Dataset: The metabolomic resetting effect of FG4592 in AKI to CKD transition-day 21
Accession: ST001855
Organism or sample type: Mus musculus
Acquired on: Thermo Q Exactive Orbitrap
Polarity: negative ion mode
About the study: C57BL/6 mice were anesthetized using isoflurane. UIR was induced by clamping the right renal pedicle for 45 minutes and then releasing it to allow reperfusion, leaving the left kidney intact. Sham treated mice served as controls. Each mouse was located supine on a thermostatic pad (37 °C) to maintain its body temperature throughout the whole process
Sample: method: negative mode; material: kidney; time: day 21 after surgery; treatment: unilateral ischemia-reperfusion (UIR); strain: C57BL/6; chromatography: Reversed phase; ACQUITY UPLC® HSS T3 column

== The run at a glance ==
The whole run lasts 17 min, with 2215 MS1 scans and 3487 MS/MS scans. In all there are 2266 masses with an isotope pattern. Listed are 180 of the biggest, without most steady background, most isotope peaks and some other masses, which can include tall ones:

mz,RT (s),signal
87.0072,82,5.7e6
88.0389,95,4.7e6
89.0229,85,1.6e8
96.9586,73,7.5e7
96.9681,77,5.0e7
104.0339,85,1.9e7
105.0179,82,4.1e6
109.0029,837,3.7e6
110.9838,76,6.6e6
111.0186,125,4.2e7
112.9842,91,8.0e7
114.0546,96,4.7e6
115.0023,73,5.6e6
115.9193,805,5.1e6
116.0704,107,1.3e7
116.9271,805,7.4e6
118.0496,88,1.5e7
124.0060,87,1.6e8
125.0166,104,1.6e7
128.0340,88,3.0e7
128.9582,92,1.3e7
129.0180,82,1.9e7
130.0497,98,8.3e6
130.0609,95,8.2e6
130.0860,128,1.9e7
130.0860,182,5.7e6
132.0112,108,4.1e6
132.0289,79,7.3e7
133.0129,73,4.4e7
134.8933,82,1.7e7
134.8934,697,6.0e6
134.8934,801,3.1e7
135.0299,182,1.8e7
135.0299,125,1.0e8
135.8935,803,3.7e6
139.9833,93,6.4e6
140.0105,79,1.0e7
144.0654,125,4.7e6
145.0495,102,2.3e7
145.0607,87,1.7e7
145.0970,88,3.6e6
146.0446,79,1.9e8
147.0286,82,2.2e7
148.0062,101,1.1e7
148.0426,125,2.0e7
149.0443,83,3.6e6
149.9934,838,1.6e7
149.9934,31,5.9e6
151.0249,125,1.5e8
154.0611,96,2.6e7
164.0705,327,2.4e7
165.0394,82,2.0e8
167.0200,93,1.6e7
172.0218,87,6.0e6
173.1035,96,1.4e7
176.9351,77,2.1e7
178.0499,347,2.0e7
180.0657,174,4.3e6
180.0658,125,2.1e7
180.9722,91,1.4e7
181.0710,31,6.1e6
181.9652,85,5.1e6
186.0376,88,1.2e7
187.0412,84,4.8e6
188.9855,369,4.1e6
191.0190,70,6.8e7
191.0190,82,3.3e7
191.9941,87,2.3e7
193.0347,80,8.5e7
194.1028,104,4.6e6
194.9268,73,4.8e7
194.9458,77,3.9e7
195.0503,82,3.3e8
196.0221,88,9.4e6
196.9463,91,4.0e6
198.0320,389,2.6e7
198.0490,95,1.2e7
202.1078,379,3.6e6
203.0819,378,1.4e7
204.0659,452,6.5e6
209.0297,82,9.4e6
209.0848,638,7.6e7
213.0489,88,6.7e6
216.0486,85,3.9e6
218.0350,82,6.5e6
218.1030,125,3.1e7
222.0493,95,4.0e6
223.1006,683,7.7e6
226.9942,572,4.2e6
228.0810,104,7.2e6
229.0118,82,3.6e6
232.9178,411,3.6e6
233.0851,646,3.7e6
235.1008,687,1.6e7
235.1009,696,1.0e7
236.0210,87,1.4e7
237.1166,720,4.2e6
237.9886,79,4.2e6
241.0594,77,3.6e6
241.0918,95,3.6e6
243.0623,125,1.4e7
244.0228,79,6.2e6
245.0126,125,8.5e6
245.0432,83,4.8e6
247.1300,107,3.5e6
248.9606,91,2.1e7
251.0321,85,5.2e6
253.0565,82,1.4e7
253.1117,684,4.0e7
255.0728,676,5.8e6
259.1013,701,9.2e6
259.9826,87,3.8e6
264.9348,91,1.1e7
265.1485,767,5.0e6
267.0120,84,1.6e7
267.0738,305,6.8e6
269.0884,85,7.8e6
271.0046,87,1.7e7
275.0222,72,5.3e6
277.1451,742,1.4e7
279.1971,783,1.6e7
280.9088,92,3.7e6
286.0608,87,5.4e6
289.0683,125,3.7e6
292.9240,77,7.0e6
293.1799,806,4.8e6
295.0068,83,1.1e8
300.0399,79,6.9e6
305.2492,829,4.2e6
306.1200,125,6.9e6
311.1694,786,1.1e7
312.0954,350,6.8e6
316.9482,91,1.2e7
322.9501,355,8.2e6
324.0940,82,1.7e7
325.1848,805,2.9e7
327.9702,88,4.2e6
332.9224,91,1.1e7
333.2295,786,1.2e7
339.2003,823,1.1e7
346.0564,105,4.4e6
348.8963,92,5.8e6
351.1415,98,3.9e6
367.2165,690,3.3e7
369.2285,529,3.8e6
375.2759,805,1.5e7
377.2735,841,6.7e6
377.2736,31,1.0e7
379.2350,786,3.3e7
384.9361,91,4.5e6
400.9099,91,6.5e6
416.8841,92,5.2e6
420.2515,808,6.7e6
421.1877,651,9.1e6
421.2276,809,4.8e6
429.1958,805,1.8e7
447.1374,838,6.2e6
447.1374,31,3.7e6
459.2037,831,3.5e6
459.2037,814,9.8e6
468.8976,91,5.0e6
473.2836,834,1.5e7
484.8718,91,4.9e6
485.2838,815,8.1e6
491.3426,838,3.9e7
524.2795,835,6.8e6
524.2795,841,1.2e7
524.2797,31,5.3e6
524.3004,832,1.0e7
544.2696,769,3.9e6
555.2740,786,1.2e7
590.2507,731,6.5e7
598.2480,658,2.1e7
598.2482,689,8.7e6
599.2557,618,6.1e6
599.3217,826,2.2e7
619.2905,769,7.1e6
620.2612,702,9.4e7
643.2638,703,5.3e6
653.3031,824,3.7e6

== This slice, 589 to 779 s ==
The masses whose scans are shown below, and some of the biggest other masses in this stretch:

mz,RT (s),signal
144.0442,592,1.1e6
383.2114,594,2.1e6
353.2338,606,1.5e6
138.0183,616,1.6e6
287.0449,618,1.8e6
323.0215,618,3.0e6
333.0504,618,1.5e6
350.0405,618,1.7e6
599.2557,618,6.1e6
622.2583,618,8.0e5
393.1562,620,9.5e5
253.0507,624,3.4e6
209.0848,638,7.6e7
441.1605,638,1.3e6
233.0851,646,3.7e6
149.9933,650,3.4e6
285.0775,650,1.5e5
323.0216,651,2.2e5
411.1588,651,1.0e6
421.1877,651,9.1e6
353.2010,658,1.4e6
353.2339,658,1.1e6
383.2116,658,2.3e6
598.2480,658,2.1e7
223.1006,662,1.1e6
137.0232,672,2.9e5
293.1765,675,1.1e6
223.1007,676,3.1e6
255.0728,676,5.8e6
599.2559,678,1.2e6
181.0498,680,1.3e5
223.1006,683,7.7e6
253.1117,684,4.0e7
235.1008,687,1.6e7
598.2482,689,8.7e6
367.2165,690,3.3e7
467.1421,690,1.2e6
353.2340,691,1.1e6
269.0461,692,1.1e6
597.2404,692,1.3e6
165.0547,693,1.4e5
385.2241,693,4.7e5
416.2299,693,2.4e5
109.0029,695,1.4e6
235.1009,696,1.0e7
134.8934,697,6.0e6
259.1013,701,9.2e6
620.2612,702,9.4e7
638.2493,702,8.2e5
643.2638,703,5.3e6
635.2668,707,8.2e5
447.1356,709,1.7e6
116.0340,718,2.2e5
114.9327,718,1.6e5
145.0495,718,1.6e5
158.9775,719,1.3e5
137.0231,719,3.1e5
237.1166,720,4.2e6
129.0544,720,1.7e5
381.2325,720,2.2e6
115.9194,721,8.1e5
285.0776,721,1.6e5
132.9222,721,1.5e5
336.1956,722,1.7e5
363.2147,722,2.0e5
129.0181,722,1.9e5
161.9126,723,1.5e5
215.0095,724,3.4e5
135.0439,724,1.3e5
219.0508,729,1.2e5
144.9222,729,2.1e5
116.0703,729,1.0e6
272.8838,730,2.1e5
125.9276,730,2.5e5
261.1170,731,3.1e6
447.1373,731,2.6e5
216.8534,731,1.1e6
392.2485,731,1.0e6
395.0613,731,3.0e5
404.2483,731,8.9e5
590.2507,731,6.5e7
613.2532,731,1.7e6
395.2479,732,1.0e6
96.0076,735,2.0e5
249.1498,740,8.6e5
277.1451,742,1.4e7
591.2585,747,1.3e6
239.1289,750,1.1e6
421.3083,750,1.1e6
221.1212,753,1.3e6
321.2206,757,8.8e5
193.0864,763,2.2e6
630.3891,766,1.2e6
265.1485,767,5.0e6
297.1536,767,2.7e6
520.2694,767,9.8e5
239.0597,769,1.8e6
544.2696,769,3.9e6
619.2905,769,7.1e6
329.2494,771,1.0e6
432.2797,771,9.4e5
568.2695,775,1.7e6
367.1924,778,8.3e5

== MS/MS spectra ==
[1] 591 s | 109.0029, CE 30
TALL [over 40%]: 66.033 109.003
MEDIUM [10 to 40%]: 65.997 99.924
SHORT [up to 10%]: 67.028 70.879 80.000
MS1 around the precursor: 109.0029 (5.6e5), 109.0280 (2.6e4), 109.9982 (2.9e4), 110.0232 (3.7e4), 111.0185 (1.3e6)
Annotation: Precursor loses HNCO to 65.997.

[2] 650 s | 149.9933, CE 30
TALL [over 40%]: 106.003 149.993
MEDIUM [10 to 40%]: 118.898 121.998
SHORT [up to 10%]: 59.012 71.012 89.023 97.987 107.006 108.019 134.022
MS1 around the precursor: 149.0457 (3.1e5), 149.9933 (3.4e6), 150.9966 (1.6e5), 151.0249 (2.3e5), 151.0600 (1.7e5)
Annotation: Ion C5N3O3-, likely [M-H]- of C5HN3O3; structure open.
Peaks:
106.003 C4N3O- (loss of CO2)
121.998 C4N3O2- (loss of CO)
149.993 C5N3O3- (precursor)
Candidates for C5HN3O3 [M-H]-, with the chance of each:
[1,3]oxazolo[5,4-d]pyrimidine-2,5-dione, O=C1N=CC2=NC(=O)OC2=N1: 0.06
[1,2]oxazolo[3,4-d]pyridazine-3,7-dione, O=C1N=NC=C2C(=O)ON=C12: 0.05
none of these: 0.89

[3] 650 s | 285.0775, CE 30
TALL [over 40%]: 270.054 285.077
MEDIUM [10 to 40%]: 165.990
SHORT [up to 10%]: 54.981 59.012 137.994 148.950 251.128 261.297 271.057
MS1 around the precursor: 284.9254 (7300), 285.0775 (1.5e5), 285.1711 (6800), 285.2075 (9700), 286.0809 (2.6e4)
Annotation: Probably not a sample metabolite as such: iron adduct ion, FeC13H20NONa-.

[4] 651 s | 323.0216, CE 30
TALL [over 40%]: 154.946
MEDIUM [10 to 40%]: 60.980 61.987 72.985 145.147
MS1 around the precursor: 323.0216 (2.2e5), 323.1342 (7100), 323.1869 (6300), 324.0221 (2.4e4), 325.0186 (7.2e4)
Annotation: Likely inorganic or metal-containing ion.

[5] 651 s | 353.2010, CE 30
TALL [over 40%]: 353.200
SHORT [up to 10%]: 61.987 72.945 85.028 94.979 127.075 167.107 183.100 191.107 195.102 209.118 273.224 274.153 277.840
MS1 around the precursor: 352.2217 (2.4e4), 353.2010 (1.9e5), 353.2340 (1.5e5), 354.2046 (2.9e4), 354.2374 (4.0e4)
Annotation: Formula candidates: C16H33O6S-, score 0.12.

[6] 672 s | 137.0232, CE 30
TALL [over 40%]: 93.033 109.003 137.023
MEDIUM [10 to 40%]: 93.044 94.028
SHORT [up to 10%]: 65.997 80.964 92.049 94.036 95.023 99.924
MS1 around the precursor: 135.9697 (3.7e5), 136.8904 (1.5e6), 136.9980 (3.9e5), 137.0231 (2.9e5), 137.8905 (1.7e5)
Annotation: Ion C7H5O3-, likely [M-H]- of C7H6O3; structure open. This scan alone may not settle the call. The spectrum may be mixed.
Peaks:
93.033 C6H5O- (loss of CO2)
137.023 C7H5O3- (precursor)
Candidates for C7H6O3 [M-H]-, with the chance of each:
3-hydroxybenzoic acid, O=C(O)c1cccc(O)c1: 0.19
Salicylic acid, O=C(O)c1ccccc1O: 0.10
4-Hydroxybenzoic acid, O=C(O)c1ccc(O)cc1: 0.06
3-(furan-3-yl)prop-2-enoic acid, O=C(O)C=Cc1ccoc1: 0.04
none of these: 0.61

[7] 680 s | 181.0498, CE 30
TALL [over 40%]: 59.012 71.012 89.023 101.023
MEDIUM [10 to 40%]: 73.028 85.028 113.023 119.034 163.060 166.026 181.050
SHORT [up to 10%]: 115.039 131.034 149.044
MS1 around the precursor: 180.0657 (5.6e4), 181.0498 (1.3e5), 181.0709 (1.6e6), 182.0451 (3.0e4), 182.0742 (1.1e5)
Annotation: The ion is C9H9O4-.
Peaks:
59.012 C2H3O2-
71.012 C3H3O2-
73.028 C3H5O2-
85.028 C4H5O2- (loss of C5H4O2)
89.023 C3H5O3- (loss of C6H4O)
101.023 C4H5O3- (loss of C5H4O)
113.023 C5H5O3- (loss of C4H4O)
115.039 C5H7O3- (loss of C4H2O)
131.034 C5H7O4- (loss of C4H2)
181.050 C9H9O4- (precursor)

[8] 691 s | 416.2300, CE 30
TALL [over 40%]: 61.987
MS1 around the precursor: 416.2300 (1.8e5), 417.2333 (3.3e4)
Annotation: Formula candidates: C20H34NO8-, score 0.23.

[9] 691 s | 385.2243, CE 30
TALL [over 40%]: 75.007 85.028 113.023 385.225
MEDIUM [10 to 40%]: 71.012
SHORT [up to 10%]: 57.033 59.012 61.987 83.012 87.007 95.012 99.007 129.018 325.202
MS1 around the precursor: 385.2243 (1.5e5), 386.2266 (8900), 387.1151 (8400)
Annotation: Ion C20H33O7-, likely [M-H]- of C20H34O7; structure open.
Peaks:
57.033 C3H5O-
59.012 C2H3O2-
71.012 C3H3O2-
75.007 C2H3O3-
85.028 C4H5O2-
95.012 C5H3O2-
113.023 C5H5O3-
129.018 C5H5O4-
325.202 C18H29O5- (loss of C2H4O2)

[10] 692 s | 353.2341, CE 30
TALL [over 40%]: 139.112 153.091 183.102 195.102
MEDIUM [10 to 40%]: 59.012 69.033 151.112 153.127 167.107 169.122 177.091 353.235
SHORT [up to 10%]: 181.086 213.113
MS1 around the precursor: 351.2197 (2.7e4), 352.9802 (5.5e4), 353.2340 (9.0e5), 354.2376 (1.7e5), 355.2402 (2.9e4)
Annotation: Tentatively the lipid FA 20:3;O3 (C20H34O5, [M-H]-).
Peaks:
59.012 C2H3O2-
69.033 C4H5O-
139.112 C9H15O-
151.112 C10H15O-
153.091 C9H13O2-
153.127 C10H17O-
167.107 C10H15O2-
169.122 C10H17O2-
177.091 C11H13O2-
181.086 C10H13O3-
183.102 C10H15O3-
195.102 C11H15O3-
213.113 C11H17O4-

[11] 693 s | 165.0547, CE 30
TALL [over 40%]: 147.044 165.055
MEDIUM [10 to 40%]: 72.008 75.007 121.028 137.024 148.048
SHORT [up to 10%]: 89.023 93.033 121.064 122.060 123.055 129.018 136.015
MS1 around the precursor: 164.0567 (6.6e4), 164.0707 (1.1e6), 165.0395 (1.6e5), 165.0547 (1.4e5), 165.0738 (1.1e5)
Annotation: The ion is C9H9O3-.
Peaks:
75.007 C2H3O3- (loss of C7H6)
89.023 C3H5O3- (loss of C6H4)
93.033 C6H5O- (loss of C3H4O2)
121.028 C7H5O2- (loss of C2H4O)
121.064 C8H9O- (loss of CO2)
137.024 C7H5O3- (loss of C2H4)
147.044 C9H7O2- (loss of H2O)
165.055 C9H9O3- (precursor)

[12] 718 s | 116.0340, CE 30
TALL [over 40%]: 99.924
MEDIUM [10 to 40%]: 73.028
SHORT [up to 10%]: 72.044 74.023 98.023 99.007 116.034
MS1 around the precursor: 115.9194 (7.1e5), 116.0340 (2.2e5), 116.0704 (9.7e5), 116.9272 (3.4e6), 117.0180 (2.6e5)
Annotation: The ion is C4H6NO3-. The spectrum may be mixed.

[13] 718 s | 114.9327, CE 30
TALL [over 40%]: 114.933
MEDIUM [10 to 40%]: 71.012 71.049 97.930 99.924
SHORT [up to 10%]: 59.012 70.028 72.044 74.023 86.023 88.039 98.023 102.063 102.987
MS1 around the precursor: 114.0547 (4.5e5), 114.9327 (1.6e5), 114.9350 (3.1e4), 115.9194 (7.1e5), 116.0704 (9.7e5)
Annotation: Unknown. The spectrum may be mixed.

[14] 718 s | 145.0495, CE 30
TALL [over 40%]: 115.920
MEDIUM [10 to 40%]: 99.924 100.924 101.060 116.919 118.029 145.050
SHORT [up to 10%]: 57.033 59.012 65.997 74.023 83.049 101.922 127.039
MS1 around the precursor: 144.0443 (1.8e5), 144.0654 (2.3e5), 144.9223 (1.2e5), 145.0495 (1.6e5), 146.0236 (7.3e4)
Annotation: Ion formula probably C6H9O4-. Much of the strong signal is not assigned to this ion. The spectrum may be mixed.

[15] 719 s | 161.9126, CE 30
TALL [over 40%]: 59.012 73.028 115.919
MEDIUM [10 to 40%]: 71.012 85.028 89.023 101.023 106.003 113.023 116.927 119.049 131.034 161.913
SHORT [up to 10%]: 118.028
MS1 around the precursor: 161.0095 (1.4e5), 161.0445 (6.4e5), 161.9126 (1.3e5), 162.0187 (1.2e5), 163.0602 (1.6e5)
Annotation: Not annotated. The spectrum may be mixed.

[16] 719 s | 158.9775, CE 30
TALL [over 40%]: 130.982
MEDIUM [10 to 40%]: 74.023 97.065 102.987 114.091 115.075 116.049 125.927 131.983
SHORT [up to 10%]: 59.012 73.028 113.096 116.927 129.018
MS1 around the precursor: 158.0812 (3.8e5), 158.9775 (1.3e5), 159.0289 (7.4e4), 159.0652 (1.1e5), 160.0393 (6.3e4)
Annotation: Precursor loses CO to 130.982. The spectrum may be mixed.

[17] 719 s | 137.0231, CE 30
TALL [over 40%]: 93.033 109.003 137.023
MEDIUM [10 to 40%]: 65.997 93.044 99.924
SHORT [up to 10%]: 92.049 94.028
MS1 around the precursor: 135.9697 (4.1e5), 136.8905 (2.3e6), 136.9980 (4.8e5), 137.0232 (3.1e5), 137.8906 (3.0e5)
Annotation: Ion formula probably C7H5O3-. This scan alone may not settle the call. The spectrum may be mixed.

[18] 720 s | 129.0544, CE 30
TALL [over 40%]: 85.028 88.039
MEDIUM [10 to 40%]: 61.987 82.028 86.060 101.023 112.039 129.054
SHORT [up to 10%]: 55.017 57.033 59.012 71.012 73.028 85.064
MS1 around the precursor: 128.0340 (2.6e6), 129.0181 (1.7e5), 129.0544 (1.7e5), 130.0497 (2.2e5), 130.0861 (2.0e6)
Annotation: Precursor loses C2H4 to 101.023. Fragments with one fitting formula: 88.039 C3H6NO2-, 73.028 C3H5O2-, 71.012 C3H3O2-, 59.012 C2H3O2-, 57.033 C3H5O-, 55.017 C3H3O-. The spectrum may be mixed.

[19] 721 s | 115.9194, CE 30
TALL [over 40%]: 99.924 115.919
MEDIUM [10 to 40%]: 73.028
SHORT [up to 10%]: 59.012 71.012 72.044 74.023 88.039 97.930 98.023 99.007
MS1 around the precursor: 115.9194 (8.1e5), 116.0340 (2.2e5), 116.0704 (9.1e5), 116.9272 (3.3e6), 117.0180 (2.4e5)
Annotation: Likely inorganic or metal-containing ion. The spectrum may be mixed.

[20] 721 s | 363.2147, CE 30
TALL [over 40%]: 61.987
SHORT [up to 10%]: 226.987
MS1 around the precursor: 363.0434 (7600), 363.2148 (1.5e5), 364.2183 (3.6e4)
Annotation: Formula candidates: C16H31N2O7-, score 0.12.

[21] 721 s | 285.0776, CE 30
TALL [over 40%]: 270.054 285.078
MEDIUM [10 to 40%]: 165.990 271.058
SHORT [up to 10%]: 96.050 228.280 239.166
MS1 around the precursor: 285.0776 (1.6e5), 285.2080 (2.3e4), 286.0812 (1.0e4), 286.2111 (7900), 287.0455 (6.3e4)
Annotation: Probably not a sample metabolite as such: iron adduct ion, FeC13H20NONa-.

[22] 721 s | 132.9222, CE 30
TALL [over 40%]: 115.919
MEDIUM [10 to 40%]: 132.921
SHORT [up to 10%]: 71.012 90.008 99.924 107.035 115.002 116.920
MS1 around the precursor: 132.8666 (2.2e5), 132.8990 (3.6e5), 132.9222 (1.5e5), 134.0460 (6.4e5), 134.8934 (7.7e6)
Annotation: No annotation. The spectrum may be mixed.

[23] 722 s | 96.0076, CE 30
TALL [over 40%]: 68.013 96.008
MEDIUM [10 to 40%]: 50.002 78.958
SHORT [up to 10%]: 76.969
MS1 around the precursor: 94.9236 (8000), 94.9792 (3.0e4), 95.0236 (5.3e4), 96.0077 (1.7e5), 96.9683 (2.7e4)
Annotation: Precursor loses CO to 68.013, CH2O2 to 50.002. Fragments with one fitting formula: 68.013 C3H2NO-.

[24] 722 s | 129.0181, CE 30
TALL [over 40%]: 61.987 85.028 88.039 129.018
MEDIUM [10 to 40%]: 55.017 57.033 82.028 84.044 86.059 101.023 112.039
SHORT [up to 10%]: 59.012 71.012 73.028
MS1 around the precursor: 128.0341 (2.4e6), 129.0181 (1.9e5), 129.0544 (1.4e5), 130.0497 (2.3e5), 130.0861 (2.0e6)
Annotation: Ion formula probably C5H5O4-. May be an in-source fragment. The spectrum may be mixed.

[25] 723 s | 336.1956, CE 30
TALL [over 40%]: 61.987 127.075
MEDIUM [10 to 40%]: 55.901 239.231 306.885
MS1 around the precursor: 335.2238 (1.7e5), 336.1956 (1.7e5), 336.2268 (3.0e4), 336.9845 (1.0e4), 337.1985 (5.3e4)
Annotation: Formula candidates: C16H31ClNO4-, score 0.09.

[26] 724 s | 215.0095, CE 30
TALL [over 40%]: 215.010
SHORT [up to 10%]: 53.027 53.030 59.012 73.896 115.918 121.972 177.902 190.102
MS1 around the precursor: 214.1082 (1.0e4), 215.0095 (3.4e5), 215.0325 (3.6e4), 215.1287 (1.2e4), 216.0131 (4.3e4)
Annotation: Likely inorganic or metal-containing ion. This scan alone may not settle the call.

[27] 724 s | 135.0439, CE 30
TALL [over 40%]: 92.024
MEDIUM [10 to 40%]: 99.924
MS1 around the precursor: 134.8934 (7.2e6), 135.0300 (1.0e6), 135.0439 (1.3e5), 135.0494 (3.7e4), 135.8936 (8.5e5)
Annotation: Ion C8H7O2-, likely [M-H]- of C8H8O2; structure open. The spectrum may be mixed.
Candidates for C8H8O2 [M-H]-, with the chance of each:
Phenylacetic acid, O=C(O)Cc1ccccc1: 0.12
4-Hydroxyacetophenone, CC(=O)c1ccc(O)cc1: 0.07
3-Hydroxyacetophenone, CC(=O)c1cccc(O)c1: 0.06
CC(O)=C1C=CC=CC1=O: 0.04
4-Methylbenzoic acid, Cc1ccc(C(=O)O)cc1: 0.03
none of these: 0.68

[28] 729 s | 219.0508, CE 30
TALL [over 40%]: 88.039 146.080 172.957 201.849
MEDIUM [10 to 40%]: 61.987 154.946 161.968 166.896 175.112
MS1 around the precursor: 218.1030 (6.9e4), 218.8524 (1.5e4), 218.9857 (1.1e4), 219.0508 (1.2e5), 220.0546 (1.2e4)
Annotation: Fragments with one fitting formula: 88.039 C3H6NO2-.

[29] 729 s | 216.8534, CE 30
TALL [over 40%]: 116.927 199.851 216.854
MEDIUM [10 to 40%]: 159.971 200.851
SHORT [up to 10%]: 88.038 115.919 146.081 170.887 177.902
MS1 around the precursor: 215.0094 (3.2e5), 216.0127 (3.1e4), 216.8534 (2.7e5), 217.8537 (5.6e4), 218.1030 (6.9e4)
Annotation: Likely inorganic or metal-containing ion.

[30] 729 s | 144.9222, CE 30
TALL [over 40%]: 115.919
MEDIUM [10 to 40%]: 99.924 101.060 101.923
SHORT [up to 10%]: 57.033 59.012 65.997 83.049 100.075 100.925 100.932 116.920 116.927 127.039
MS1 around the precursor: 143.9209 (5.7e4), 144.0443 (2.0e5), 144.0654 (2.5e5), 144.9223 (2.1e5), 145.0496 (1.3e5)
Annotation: Probably not a sample metabolite as such: iron adduct ion, FeC2HO4-. This scan alone may not settle the call.

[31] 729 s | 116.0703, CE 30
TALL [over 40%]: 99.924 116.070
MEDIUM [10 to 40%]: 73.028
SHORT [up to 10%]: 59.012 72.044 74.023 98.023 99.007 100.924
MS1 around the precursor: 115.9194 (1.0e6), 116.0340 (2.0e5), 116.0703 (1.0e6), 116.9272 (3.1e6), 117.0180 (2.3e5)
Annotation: Ion C5H10NO2-, likely [M-H]- of C5H11NO2; structure open. The spectrum may be mixed.

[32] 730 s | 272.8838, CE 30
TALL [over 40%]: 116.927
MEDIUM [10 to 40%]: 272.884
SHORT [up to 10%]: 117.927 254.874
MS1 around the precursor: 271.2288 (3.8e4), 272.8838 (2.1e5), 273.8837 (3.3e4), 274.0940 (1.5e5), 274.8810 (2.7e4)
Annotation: Likely inorganic or metal-containing ion.

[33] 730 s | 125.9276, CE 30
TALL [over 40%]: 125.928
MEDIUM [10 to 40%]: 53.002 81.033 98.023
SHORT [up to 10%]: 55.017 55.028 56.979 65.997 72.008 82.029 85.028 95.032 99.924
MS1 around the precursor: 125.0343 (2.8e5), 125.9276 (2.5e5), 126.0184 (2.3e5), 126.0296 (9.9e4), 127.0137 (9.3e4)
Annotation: Unknown. The spectrum may be mixed.

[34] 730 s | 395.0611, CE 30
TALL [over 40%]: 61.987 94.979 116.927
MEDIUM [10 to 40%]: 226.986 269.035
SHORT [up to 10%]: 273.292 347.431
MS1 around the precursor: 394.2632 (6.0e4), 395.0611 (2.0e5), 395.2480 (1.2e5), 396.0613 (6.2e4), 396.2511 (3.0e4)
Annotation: Likely inorganic or metal-containing ion.

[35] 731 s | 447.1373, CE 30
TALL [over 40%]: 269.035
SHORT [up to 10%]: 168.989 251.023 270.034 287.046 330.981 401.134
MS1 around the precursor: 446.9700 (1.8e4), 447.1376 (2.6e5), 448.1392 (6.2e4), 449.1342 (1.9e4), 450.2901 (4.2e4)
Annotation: Formula candidates: C14H28N2O12P-, score 0.12.

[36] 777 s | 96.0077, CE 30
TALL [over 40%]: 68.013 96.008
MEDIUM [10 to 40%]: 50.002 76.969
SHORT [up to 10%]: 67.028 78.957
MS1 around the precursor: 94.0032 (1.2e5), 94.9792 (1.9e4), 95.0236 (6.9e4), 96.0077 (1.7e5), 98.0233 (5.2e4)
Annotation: Precursor loses CO to 68.013, CH2O2 to 50.002. Fragments with one fitting formula: 68.013 C3H2NO-.

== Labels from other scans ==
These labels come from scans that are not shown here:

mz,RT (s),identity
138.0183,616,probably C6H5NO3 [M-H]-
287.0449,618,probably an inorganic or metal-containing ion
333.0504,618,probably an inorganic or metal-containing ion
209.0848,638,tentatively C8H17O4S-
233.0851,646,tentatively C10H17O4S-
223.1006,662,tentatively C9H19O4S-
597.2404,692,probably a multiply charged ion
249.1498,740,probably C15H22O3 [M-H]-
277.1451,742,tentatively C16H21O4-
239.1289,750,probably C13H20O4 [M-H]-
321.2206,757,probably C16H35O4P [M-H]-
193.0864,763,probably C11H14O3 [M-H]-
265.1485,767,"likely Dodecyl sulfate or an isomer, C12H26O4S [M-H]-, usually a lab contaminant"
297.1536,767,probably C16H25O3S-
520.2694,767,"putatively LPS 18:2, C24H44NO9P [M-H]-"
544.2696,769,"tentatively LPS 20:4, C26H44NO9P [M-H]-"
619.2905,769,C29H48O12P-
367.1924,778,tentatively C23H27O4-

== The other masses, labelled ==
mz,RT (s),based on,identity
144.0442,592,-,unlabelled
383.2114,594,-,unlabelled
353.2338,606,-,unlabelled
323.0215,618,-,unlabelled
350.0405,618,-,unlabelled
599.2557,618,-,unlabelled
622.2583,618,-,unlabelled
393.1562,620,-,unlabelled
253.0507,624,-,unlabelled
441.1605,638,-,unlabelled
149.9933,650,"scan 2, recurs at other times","probably C5HN3O3 [M-H]- (perhaps background, or a peak's tail)"
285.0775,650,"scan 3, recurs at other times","probably an iron adduct ion (perhaps background, or a peak's tail)"
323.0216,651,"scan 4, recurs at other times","probably an inorganic or metal-containing ion (perhaps background, or a peak's tail)"
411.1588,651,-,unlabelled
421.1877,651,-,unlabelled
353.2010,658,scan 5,unlabelled
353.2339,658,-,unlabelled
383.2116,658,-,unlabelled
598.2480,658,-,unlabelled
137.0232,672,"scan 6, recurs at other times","probably C7H6O3 [M-H]- (the spectrum may be mixed) (perhaps background, or a peak's tail)"
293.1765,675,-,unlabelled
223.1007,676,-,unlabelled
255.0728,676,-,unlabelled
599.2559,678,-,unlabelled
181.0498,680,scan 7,C9H9O4-
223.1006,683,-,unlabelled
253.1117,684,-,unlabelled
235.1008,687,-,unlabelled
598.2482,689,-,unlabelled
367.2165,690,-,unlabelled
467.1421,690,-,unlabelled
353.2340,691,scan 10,"tentatively FA 20:3;O3, C20H34O5 [M-H]-"
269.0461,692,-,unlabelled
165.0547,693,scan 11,C9H9O3-
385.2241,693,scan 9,probably C20H34O7 [M-H]-
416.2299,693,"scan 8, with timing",probably [M+NO3]- of the molecule that gives 353.2340 (tentatively FA 20:3;O3)
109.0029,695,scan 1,unlabelled
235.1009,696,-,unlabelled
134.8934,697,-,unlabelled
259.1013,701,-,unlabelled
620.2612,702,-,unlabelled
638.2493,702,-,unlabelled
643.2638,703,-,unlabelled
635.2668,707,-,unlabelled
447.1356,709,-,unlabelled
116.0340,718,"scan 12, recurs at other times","probably C4H6NO3- (the spectrum may be mixed) (perhaps background, or a peak's tail)"
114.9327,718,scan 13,unlabelled
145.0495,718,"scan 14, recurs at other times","tentatively C6H9O4- (the spectrum may be mixed) (perhaps background, or a peak's tail)"
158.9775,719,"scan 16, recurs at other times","unlabelled (perhaps background, or a peak's tail)"
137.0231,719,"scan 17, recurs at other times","tentatively C7H5O3- (the spectrum may be mixed) (perhaps background, or a peak's tail)"
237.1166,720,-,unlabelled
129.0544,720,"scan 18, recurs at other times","unlabelled (perhaps background, or a peak's tail)"
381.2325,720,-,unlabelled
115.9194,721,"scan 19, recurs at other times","probably an inorganic or metal-containing ion (perhaps background, or a peak's tail)"
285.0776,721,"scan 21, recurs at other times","probably an iron adduct ion (perhaps background, or a peak's tail)"
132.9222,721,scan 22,unlabelled
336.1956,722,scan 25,unlabelled
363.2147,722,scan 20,unlabelled
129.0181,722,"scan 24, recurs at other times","tentatively C5H5O4- (the spectrum may be mixed) (perhaps background, or a peak's tail)"
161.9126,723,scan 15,unlabelled
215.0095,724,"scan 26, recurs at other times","probably an inorganic or metal-containing ion (perhaps background, or a peak's tail)"
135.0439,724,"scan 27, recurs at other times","probably C8H8O2 [M-H]- (the spectrum may be mixed) (perhaps background, or a peak's tail)"
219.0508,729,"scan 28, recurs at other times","unlabelled (perhaps background, or a peak's tail)"
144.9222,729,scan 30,probably an iron adduct ion
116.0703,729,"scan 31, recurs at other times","probably C5H11NO2 [M-H]- (the spectrum may be mixed) (perhaps background, or a peak's tail)"
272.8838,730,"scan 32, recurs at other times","probably an inorganic or metal-containing ion (perhaps background, or a peak's tail)"
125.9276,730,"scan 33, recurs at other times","unlabelled (perhaps background, or a peak's tail)"
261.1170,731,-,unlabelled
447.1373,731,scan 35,unlabelled
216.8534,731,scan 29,probably an inorganic or metal-containing ion
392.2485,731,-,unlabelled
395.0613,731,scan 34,probably an inorganic or metal-containing ion
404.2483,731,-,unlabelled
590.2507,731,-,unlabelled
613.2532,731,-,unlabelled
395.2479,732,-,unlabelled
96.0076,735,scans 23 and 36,unlabelled
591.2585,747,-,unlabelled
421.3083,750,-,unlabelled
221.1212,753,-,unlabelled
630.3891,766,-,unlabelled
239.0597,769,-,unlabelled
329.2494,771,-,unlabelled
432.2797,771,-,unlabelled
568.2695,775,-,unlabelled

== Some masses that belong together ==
- At 691 s, 2 masses probably come from one molecule, tentatively FA 20:3;O3 (C20H34O5): 353.2340 [M-H]- and 416.2299 [M+NO3]-.